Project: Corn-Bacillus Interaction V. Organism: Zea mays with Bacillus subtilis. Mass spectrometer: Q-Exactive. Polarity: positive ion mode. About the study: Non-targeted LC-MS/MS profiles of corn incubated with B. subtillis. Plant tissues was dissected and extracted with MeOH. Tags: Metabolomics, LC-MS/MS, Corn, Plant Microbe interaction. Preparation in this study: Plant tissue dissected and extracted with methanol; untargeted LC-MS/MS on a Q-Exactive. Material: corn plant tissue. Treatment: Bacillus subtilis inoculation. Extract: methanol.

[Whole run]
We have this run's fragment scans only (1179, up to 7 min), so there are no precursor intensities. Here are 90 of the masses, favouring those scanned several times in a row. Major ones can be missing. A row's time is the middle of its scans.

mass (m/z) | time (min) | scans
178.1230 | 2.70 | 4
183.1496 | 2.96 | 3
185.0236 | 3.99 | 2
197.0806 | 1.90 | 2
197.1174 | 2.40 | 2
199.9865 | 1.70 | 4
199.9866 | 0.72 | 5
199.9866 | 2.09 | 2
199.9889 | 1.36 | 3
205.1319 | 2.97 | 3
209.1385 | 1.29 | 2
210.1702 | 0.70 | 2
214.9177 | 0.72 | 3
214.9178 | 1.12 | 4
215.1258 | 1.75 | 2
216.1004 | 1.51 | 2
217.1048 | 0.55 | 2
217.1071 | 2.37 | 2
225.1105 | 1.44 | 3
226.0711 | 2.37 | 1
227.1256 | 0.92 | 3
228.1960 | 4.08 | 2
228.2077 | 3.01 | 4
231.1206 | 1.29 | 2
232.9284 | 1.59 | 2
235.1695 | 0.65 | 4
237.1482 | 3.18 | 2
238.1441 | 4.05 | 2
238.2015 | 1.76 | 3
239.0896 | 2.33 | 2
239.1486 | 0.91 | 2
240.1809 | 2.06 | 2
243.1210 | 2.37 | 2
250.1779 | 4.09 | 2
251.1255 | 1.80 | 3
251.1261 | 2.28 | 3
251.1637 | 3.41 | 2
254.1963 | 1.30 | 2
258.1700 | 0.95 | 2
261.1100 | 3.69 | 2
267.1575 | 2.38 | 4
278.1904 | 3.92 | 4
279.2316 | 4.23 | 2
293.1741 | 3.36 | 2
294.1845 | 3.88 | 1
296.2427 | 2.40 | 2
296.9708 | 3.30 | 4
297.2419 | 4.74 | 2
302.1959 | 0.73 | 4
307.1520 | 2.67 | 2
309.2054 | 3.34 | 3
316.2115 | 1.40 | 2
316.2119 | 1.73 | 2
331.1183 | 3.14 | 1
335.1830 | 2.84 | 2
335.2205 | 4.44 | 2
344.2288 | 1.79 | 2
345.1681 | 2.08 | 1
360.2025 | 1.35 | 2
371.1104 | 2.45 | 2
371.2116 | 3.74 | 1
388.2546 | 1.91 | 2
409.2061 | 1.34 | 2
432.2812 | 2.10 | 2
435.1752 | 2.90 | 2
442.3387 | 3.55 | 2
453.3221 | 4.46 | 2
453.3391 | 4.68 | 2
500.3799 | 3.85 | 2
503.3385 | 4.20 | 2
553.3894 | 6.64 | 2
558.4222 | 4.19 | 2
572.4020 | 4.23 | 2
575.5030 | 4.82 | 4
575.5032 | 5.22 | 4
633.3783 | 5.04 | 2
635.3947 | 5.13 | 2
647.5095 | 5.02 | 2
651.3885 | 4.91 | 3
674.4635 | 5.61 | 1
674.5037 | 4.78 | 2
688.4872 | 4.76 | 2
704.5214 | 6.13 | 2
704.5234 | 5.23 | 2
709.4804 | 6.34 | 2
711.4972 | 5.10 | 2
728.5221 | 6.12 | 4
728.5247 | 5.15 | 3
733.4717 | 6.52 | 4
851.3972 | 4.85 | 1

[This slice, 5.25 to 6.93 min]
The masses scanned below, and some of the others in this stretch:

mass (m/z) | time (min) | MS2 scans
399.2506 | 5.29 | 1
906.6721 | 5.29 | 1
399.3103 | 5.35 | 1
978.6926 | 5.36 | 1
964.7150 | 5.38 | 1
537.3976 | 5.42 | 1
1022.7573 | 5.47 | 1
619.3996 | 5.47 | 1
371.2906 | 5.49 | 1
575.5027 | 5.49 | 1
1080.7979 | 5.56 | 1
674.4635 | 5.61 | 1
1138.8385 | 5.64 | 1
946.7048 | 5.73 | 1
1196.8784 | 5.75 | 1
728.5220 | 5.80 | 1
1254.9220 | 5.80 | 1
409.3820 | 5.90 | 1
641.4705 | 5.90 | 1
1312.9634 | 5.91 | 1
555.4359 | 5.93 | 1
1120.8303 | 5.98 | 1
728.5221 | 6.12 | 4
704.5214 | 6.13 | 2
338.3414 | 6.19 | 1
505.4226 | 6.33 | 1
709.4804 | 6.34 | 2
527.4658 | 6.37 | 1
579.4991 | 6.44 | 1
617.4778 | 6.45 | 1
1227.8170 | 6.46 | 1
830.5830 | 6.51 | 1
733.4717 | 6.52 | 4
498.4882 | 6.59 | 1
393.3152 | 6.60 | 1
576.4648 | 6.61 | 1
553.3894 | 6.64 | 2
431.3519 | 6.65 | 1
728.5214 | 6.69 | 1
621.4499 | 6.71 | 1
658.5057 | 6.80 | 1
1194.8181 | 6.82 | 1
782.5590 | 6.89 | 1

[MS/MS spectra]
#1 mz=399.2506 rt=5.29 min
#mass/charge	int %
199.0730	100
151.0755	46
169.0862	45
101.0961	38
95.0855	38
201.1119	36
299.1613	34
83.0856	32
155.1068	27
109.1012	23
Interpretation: [M+H]+ of C18H39O7P; best candidate, uncertain: Tri(butoxyethyl)phosphate, CCCCOCCOP(=O)(OCCOCCCC)OCCOCCCC. Confidence 0.67. Class: Organic phosphoric acids and derivatives. This scan alone may not settle the call.
Possible structures for C18H39O7P [M+H]+ (probability): Tri(butoxyethyl)phosphate, CCCCOCCOP(=O)(OCCOCCCC)OCCOCCCC, p=0.67; tris(6-hydroxyhexyl) phosphate, O=P(OCCCCCCO)(OCCCCCCO)OCCCCCCO, p=0.11; tris[2-(2-methylpropoxy)ethyl] phosphate, CC(C)COCCOP(=O)(OCCOCC(C)C)OCCOCC(C)C, p=0.03; none of these, p=0.19
Fragment ions: 83.0856: C6H11+; 95.0855: C7H11+; 101.0961: C6H13O+; 109.1012: C8H13+; 151.0755: C9H11O2+; 155.1068: C9H15O2+; 169.0862: C9H13O3+; 199.0730: C6H16O5P+; 201.1119: C10H17O4+; 299.1613: C12H28O6P+

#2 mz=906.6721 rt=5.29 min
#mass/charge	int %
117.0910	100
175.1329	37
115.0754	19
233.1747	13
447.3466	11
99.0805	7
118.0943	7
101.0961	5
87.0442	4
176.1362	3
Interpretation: [M+NH4]+ of C45H92O16, probably CC(O)COC(C)COC(C)COC(C)COC(C)COC(C)COC(C)COC(C)COC(C)COC(C)COC(C)COC(C)COC(C)COC(C)COC(C)CO. Confidence 0.77. Class: Organooxygen compounds.
Possible structures for C45H92O16 [M+NH4]+ (probability): CC(O)COC(C)COC(C)COC(C)COC(C)COC(C)COC(C)COC(C)COC(C)COC(C)COC(C)COC(C)COC(C)COC(C)COC(C)CO, p=0.77; none of these, p=0.23
Fragment ions: 87.0442: C4H7O2+; 99.0805: C6H11O+; 101.0961: C6H13O+; 115.0754: C6H11O2+; 117.0910: C6H13O2+; 175.1329: C9H19O3+; 233.1747: C12H25O4+; 447.3466: C28H47O4+

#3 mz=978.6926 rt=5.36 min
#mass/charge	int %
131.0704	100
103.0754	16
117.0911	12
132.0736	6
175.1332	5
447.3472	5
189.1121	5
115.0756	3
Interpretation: Fragments with one fitting formula: 131.0704 C6H11O3+, 117.0911 C6H13O2+.

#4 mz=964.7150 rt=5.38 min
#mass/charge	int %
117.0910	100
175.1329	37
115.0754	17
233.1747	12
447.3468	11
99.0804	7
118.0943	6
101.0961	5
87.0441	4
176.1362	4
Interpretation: [M+NH4]+ of C48H98O17, probably CC(O)COC(C)COC(C)COC(C)COC(C)COC(C)COC(C)COC(C)COC(C)COC(C)COC(C)COC(C)COC(C)COC(C)COC(C)COC(C)CO. Confidence 0.75. Class: Organooxygen compounds.
Possible structures for C48H98O17 [M+NH4]+ (probability): CC(O)COC(C)COC(C)COC(C)COC(C)COC(C)COC(C)COC(C)COC(C)COC(C)COC(C)COC(C)COC(C)COC(C)COC(C)COC(C)CO, p=0.75; none of these, p=0.25
Fragment ions: 87.0441: C4H7O2+; 99.0804: C6H11O+; 101.0961: C6H13O+; 115.0754: C6H11O2+; 117.0910: C6H13O2+; 175.1329: C9H19O3+; 233.1747: C12H25O4+; 447.3468: C28H47O4+

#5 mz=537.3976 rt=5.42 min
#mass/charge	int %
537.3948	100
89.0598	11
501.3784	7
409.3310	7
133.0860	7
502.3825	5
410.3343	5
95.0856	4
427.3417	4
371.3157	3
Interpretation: Ion formula probably C30H58NaO4S+. This scan alone may not settle the call. Confidence 0.72.
Fragment ions: 95.0856: C7H11+; 371.3157: C22H43O4+; 427.3417: C29H47S+; 537.3948: C30H58NaO4S+ (precursor)

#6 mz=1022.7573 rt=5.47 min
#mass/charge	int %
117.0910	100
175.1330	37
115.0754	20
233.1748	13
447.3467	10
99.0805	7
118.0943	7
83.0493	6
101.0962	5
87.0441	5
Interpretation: [M+NH4]+ of C51H104O18; best candidate, uncertain: CC(O)COC(C)COC(C)COC(C)COC(C)COC(C)COC(C)COC(C)COC(C)COC(C)COC(C)COC(C)COC(C)COC(C)COC(C)COC(C)COC(C)CO. Confidence 0.60.
Possible structures for C51H104O18 [M+NH4]+ (probability): CC(O)COC(C)COC(C)COC(C)COC(C)COC(C)COC(C)COC(C)COC(C)COC(C)COC(C)COC(C)COC(C)COC(C)COC(C)COC(C)COC(C)CO, p=0.60; none of these, p=0.40
Fragment ions: 83.0493: C5H7O+; 87.0441: C4H7O2+; 99.0805: C6H11O+; 101.0962: C6H13O+; 115.0754: C6H11O2+; 117.0910: C6H13O2+; 175.1330: C9H19O3+; 233.1748: C12H25O4+; 447.3467: C28H47O4+

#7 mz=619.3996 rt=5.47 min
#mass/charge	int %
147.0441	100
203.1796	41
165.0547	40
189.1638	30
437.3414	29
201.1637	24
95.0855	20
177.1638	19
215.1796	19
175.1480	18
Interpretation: Tentatively 3-O-cis-Coumaroylmaslinic acid, CC1(C)CCC2(C(=O)O)CCC3(C)C(=CCC4C5(C)CC(O)C(OC(=O)C=Cc6ccc(O)cc6)C(C)(C)C5CCC43C)C2C1 or a related isomer (C39H54O6, [M+H]+). Confidence 0.52. Class: Prenol lipids.
Possible structures for C39H54O6 [M+H]+ (probability): 3-O-cis-Coumaroylmaslinic acid, CC1(C)CCC2(C(=O)O)CCC3(C)C(=CCC4C5(C)CC(O)C(OC(=O)C=Cc6ccc(O)cc6)C(C)(C)C5CCC43C)C2C1, p=0.17; CC1CCC2(C(=O)O)CCC3(C)C(=CCC4C5(C)CC(O)C(OC(=O)C=Cc6ccc(O)cc6)C(C)(C)C5CCC43C)C2C1C, p=0.09; none of these, p=0.74
Fragment ions: 95.0855: C7H11+; 147.0441: C9H7O2+; 165.0547: C9H9O3+; 175.1480: C13H19+; 177.1638: C13H21+; 189.1638: C14H21+; 201.1637: C15H21+; 203.1796: C15H23+; 215.1796: C16H23+; 437.3414: C30H45O2+

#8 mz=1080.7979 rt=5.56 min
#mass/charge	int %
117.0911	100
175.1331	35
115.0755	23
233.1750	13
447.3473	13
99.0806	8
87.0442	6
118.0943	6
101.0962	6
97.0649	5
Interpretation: [M+NH4]+ of C54H110O19; best candidate, uncertain: CC(O)COC(C)COC(C)COC(C)COC(C)COC(C)COC(C)COC(C)COC(C)COC(C)COC(C)COC(C)COC(C)COC(C)COC(C)COC(C)COC(C)COC(C)CO. Confidence 0.64. Class: Organooxygen compounds.
Possible structures for C54H110O19 [M+NH4]+ (probability): CC(O)COC(C)COC(C)COC(C)COC(C)COC(C)COC(C)COC(C)COC(C)COC(C)COC(C)COC(C)COC(C)COC(C)COC(C)COC(C)COC(C)COC(C)CO, p=0.64; none of these, p=0.36
Fragment ions: 87.0442: C4H7O2+; 97.0649: C6H9O+; 99.0806: C6H11O+; 101.0962: C6H13O+; 115.0755: C6H11O2+; 117.0911: C6H13O2+; 175.1331: C9H19O3+; 233.1750: C12H25O4+; 447.3473: C28H47O4+

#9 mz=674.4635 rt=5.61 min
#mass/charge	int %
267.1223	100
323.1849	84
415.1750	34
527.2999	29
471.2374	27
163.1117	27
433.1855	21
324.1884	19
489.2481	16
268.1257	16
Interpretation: [M+NH4]+ of C39H60O8, probably CC(C)(C)c1cc(CCC(=O)OCC(CO)(CO)COC(=O)CCc2cc(C(C)(C)C)c(O)c(C(C)(C)C)c2)cc(C(C)(C)C)c1O. Confidence 0.74. Class: Benzene and substituted derivatives.
Possible structures for C39H60O8 [M+NH4]+ (probability): CC(C)(C)c1cc(CCC(=O)OCC(CO)(CO)COC(=O)CCc2cc(C(C)(C)C)c(O)c(C(C)(C)C)c2)cc(C(C)(C)C)c1O, p=0.74; none of these, p=0.26
Fragment ions: 163.1117: C11H15O+; 267.1223: C14H19O5+; 323.1849: C18H27O5+; 433.1855: C23H29O8+; 489.2481: C27H37O8+

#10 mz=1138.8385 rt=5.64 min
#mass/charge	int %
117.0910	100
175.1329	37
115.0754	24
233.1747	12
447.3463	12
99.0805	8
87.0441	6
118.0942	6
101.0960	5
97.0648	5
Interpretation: [M+NH4]+ of C57H116O20; best candidate, uncertain: CC(O)COC(C)COC(C)COC(C)COC(C)COC(C)COC(C)COC(C)COC(C)COC(C)COC(C)COC(C)COC(C)COC(C)COC(C)COC(C)COC(C)COC(C)COC(C)CO. Confidence 0.62.
Possible structures for C57H116O20 [M+NH4]+ (probability): CC(O)COC(C)COC(C)COC(C)COC(C)COC(C)COC(C)COC(C)COC(C)COC(C)COC(C)COC(C)COC(C)COC(C)COC(C)COC(C)COC(C)COC(C)COC(C)CO, p=0.62; none of these, p=0.38
Fragment ions: 87.0441: C4H7O2+; 97.0648: C6H9O+; 99.0805: C6H11O+; 101.0960: C6H13O+; 115.0754: C6H11O2+; 117.0910: C6H13O2+; 175.1329: C9H19O3+; 233.1747: C12H25O4+; 447.3463: C28H47O4+

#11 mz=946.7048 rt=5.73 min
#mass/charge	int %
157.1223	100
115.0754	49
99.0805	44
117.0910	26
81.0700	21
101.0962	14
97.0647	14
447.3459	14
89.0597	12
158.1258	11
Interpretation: Ion formula probably C48H100NO16+. Confidence 0.57.
Possible structures for C48H96O16 [M+NH4]+ (probability): C=CCOCC(C)OCC(C)OCC(C)OCC(C)OCC(C)OCC(C)OCC(C)OCC(C)OCC(C)OCC(C)OCC(C)OCC(C)OCC(C)OCC(C)OCC(C)O (in silico), p=0.10; C=CCOC(C)COC(C)COC(C)COC(C)COC(C)COC(C)COC(C)COC(C)COC(C)COC(C)COC(C)COC(C)COC(C)COC(C)COC(C)CO (in silico), p=0.04; none of these, p=0.86
Fragment ions: 81.0700: C6H9+; 89.0597: C4H9O2+; 97.0647: C6H9O+; 99.0805: C6H11O+; 101.0962: C6H13O+; 115.0754: C6H11O2+; 117.0910: C6H13O2+; 157.1223: C9H17O2+; 447.3459: C28H47O4+

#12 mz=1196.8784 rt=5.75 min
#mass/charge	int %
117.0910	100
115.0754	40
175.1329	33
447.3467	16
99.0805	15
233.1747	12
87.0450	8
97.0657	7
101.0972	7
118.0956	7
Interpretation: [M+NH4]+ of C60H122O21; best candidate, uncertain: CC(O)COC(C)COC(C)COC(C)COC(C)COC(C)COC(C)COC(C)COC(C)COC(C)COC(C)COC(C)COC(C)COC(C)COC(C)COC(C)COC(C)COC(C)COC(C)COC(C)CO. Confidence 0.65.
Possible structures for C60H122O21 [M+NH4]+ (probability): CC(O)COC(C)COC(C)COC(C)COC(C)COC(C)COC(C)COC(C)COC(C)COC(C)COC(C)COC(C)COC(C)COC(C)COC(C)COC(C)COC(C)COC(C)COC(C)COC(C)CO, p=0.65; none of these, p=0.35
Fragment ions: 87.0450: C4H7O2+; 97.0657: C6H9O+; 99.0805: C6H11O+; 115.0754: C6H11O2+; 117.0910: C6H13O2+; 175.1329: C9H19O3+; 233.1747: C12H25O4+; 447.3467: C28H47O4+

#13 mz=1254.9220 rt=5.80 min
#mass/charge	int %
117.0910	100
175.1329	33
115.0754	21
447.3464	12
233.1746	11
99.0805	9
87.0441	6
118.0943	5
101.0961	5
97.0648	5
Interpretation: [M+NH4]+ of C63H128O22, probably CC(O)COC(C)COC(C)COC(C)COC(C)COC(C)COC(C)COC(C)COC(C)COC(C)COC(C)COC(C)COC(C)COC(C)COC(C)COC(C)COC(C)COC(C)COC(C)COC(C)COC(C)CO. Confidence 0.76.
Possible structures for C63H128O22 [M+NH4]+ (probability): CC(O)COC(C)COC(C)COC(C)COC(C)COC(C)COC(C)COC(C)COC(C)COC(C)COC(C)COC(C)COC(C)COC(C)COC(C)COC(C)COC(C)COC(C)COC(C)COC(C)COC(C)CO, p=0.76; none of these, p=0.24
Fragment ions: 87.0441: C4H7O2+; 97.0648: C6H9O+; 99.0805: C6H11O+; 101.0961: C6H13O+; 115.0754: C6H11O2+; 117.0910: C6H13O2+; 175.1329: C9H19O3+; 233.1746: C12H25O4+; 447.3464: C28H47O4+

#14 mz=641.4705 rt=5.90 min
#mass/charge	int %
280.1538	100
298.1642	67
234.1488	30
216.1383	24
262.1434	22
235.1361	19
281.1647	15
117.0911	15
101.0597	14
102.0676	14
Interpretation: Ion formula probably C35H65N2O8+. Confidence 0.67.
Fragment ions: 101.0597: C5H9O2+; 117.0911: C6H13O2+; 216.1383: C14H18NO+; 234.1488: C14H20NO2+; 235.1361: C17H17N+•; 262.1434: C15H20NO3+; 280.1538: C15H22NO4+; 281.1647: C18H21N2O+; 298.1642: C15H24NO5+

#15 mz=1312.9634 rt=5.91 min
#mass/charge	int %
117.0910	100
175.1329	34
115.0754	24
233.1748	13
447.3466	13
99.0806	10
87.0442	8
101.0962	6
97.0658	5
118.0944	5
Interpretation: [M+NH4]+ of C66H134O23; best candidate, uncertain: CC(O)COC(C)COC(C)COC(C)COC(C)COC(C)COC(C)COC(C)COC(C)COC(C)COC(C)COC(C)COC(C)COC(C)COC(C)COC(C)COC(C)COC(C)COC(C)COC(C)COC(C)COC(C)CO. Confidence 0.64.
Possible structures for C66H134O23 [M+NH4]+ (probability): CC(O)COC(C)COC(C)COC(C)COC(C)COC(C)COC(C)COC(C)COC(C)COC(C)COC(C)COC(C)COC(C)COC(C)COC(C)COC(C)COC(C)COC(C)COC(C)COC(C)COC(C)COC(C)CO, p=0.64; none of these, p=0.36
Fragment ions: 87.0442: C4H7O2+; 97.0658: C6H9O+; 99.0806: C6H11O+; 101.0962: C6H13O+; 115.0754: C6H11O2+; 117.0910: C6H13O2+; 175.1329: C9H19O3+; 233.1748: C12H25O4+; 447.3466: C28H47O4+

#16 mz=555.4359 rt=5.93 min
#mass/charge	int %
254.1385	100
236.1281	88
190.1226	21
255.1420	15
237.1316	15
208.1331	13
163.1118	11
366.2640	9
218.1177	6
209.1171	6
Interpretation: Ion formula probably C31H59N2O6+. Confidence 0.57.
Fragment ions: 163.1118: C11H15O+; 190.1226: C12H16NO+; 208.1331: C12H18NO2+; 209.1171: C12H17O3+; 218.1177: C13H16NO2+; 236.1281: C13H18NO3+; 254.1385: C13H20NO4+; 366.2640: C21H36NO4+

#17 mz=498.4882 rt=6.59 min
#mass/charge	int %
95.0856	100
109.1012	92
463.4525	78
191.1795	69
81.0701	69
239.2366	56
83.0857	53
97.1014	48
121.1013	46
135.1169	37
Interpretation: Likely formula C31H60O3 ([M+NH4]+, ion C31H64NO3+). Confidence 0.74. Class: Fatty Acyls.
Possible structures for C31H60O3 [M+NH4]+ (probability): 5-Hydroxy-14,16-hentriacontanedione, CCCCCCCCCCCCCCCC(=O)CC(=O)CCCCCCCCC(O)CCCC, p=0.06; 8-Hydroxy-14,16-hentriacontanedione, CCCCCCCCCCCCCCCC(=O)CC(=O)CCCCCC(O)CCCCCCC, p=0.05; none of these, p=0.89
Fragment ions: 81.0701: C6H9+; 83.0857: C6H11+; 95.0856: C7H11+; 97.1014: C7H13+; 109.1012: C8H13+; 121.1013: C9H13+; 135.1169: C10H15+; 191.1795: C14H23+; 239.2366: C16H31O+; 463.4525: C31H59O2+ (H2O + NH3 lost)

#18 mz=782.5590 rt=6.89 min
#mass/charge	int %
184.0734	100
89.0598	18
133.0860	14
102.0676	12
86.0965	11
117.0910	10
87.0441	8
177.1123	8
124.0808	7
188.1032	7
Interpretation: Fragments with one fitting formula: 133.0860 C6H13O3+, 89.0598 C4H9O2+, 87.0441 C4H7O2+, 86.0965 C5H12N+.

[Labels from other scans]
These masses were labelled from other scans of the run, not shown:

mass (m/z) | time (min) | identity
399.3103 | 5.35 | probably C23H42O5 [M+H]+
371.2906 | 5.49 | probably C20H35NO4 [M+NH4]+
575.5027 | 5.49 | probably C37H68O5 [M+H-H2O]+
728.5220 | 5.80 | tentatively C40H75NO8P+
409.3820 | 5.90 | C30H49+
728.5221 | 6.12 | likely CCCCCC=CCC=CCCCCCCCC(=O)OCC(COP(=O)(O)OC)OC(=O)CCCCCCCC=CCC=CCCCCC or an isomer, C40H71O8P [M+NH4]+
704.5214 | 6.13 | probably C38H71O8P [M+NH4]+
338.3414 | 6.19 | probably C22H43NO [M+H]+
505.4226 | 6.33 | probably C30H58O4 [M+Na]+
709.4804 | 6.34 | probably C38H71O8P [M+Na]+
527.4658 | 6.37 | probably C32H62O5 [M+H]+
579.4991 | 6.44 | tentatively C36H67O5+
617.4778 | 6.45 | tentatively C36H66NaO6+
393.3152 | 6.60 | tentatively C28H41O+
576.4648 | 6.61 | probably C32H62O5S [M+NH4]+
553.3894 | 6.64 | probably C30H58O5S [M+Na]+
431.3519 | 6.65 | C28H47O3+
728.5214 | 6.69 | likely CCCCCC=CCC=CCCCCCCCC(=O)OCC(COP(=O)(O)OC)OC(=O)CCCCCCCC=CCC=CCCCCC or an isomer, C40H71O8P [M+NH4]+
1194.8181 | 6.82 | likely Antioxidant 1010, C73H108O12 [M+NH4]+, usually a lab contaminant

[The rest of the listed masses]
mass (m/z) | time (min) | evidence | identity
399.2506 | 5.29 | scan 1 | tentatively Tri(butoxyethyl)phosphate, C18H39O7P [M+H]+, usually a lab contaminant
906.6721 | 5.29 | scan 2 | likely CC(O)COC(C)COC(C)COC(C)COC(C)COC(C)COC(C)COC(C)COC(C)COC(C)COC(C)COC(C)COC(C)COC(C)COC(C)CO, C45H92O16 [M+NH4]+, usually a lab contaminant
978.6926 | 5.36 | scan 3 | no label
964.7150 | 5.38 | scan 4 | likely CC(O)COC(C)COC(C)COC(C)COC(C)COC(C)COC(C)COC(C)COC(C)COC(C)COC(C)COC(C)COC(C)COC(C)COC(C)COC(C)CO, C48H98O17 [M+NH4]+, usually a lab contaminant
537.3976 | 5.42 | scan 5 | tentatively C30H58NaO4S+
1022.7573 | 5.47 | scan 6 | tentatively CC(O)COC(C)COC(C)COC(C)COC(C)COC(C)COC(C)COC(C)COC(C)COC(C)COC(C)COC(C)COC(C)COC(C)COC(C)COC(C)COC(C)CO, C51H104O18 [M+NH4]+, usually a lab contaminant
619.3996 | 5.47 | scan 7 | tentatively 3-O-cis-Coumaroylmaslinic acid or an isomer, C39H54O6 [M+H]+
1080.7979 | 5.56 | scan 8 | tentatively CC(O)COC(C)COC(C)COC(C)COC(C)COC(C)COC(C)COC(C)COC(C)COC(C)COC(C)COC(C)COC(C)COC(C)COC(C)COC(C)COC(C)COC(C)CO, C54H110O19 [M+NH4]+, usually a lab contaminant
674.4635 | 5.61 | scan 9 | likely CC(C)(C)c1cc(CCC(=O)OCC(CO)(CO)COC(=O)CCc2cc(C(C)(C)C)c(O)c(C(C)(C)C)c2)cc(C(C)(C)C)c1O, C39H60O8 [M+NH4]+, usually a lab contaminant
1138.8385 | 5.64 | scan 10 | tentatively CC(O)COC(C)COC(C)COC(C)COC(C)COC(C)COC(C)COC(C)COC(C)COC(C)COC(C)COC(C)COC(C)COC(C)COC(C)COC(C)COC(C)COC(C)COC(C)CO, C57H116O20 [M+NH4]+, usually a lab contaminant
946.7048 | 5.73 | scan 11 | tentatively C48H100NO16+
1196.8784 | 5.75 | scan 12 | tentatively CC(O)COC(C)COC(C)COC(C)COC(C)COC(C)COC(C)COC(C)COC(C)COC(C)COC(C)COC(C)COC(C)COC(C)COC(C)COC(C)COC(C)COC(C)COC(C)COC(C)CO, C60H122O21 [M+NH4]+, usually a lab contaminant
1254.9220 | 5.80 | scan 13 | likely CC(O)COC(C)COC(C)COC(C)COC(C)COC(C)COC(C)COC(C)COC(C)COC(C)COC(C)COC(C)COC(C)COC(C)COC(C)COC(C)COC(C)COC(C)COC(C)COC(C)COC(C)CO, C63H128O22 [M+NH4]+, usually a lab contaminant
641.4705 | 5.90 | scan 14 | tentatively C35H65N2O8+
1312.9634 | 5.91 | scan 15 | tentatively CC(O)COC(C)COC(C)COC(C)COC(C)COC(C)COC(C)COC(C)COC(C)COC(C)COC(C)COC(C)COC(C)COC(C)COC(C)COC(C)COC(C)COC(C)COC(C)COC(C)COC(C)COC(C)CO, C66H134O23 [M+NH4]+, usually a lab contaminant
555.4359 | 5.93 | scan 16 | tentatively C31H59N2O6+
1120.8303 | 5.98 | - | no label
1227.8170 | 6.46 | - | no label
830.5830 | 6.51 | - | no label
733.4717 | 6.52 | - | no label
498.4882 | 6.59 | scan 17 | probably C31H60O3 [M+NH4]+
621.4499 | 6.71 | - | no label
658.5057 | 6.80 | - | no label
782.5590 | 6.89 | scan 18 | no label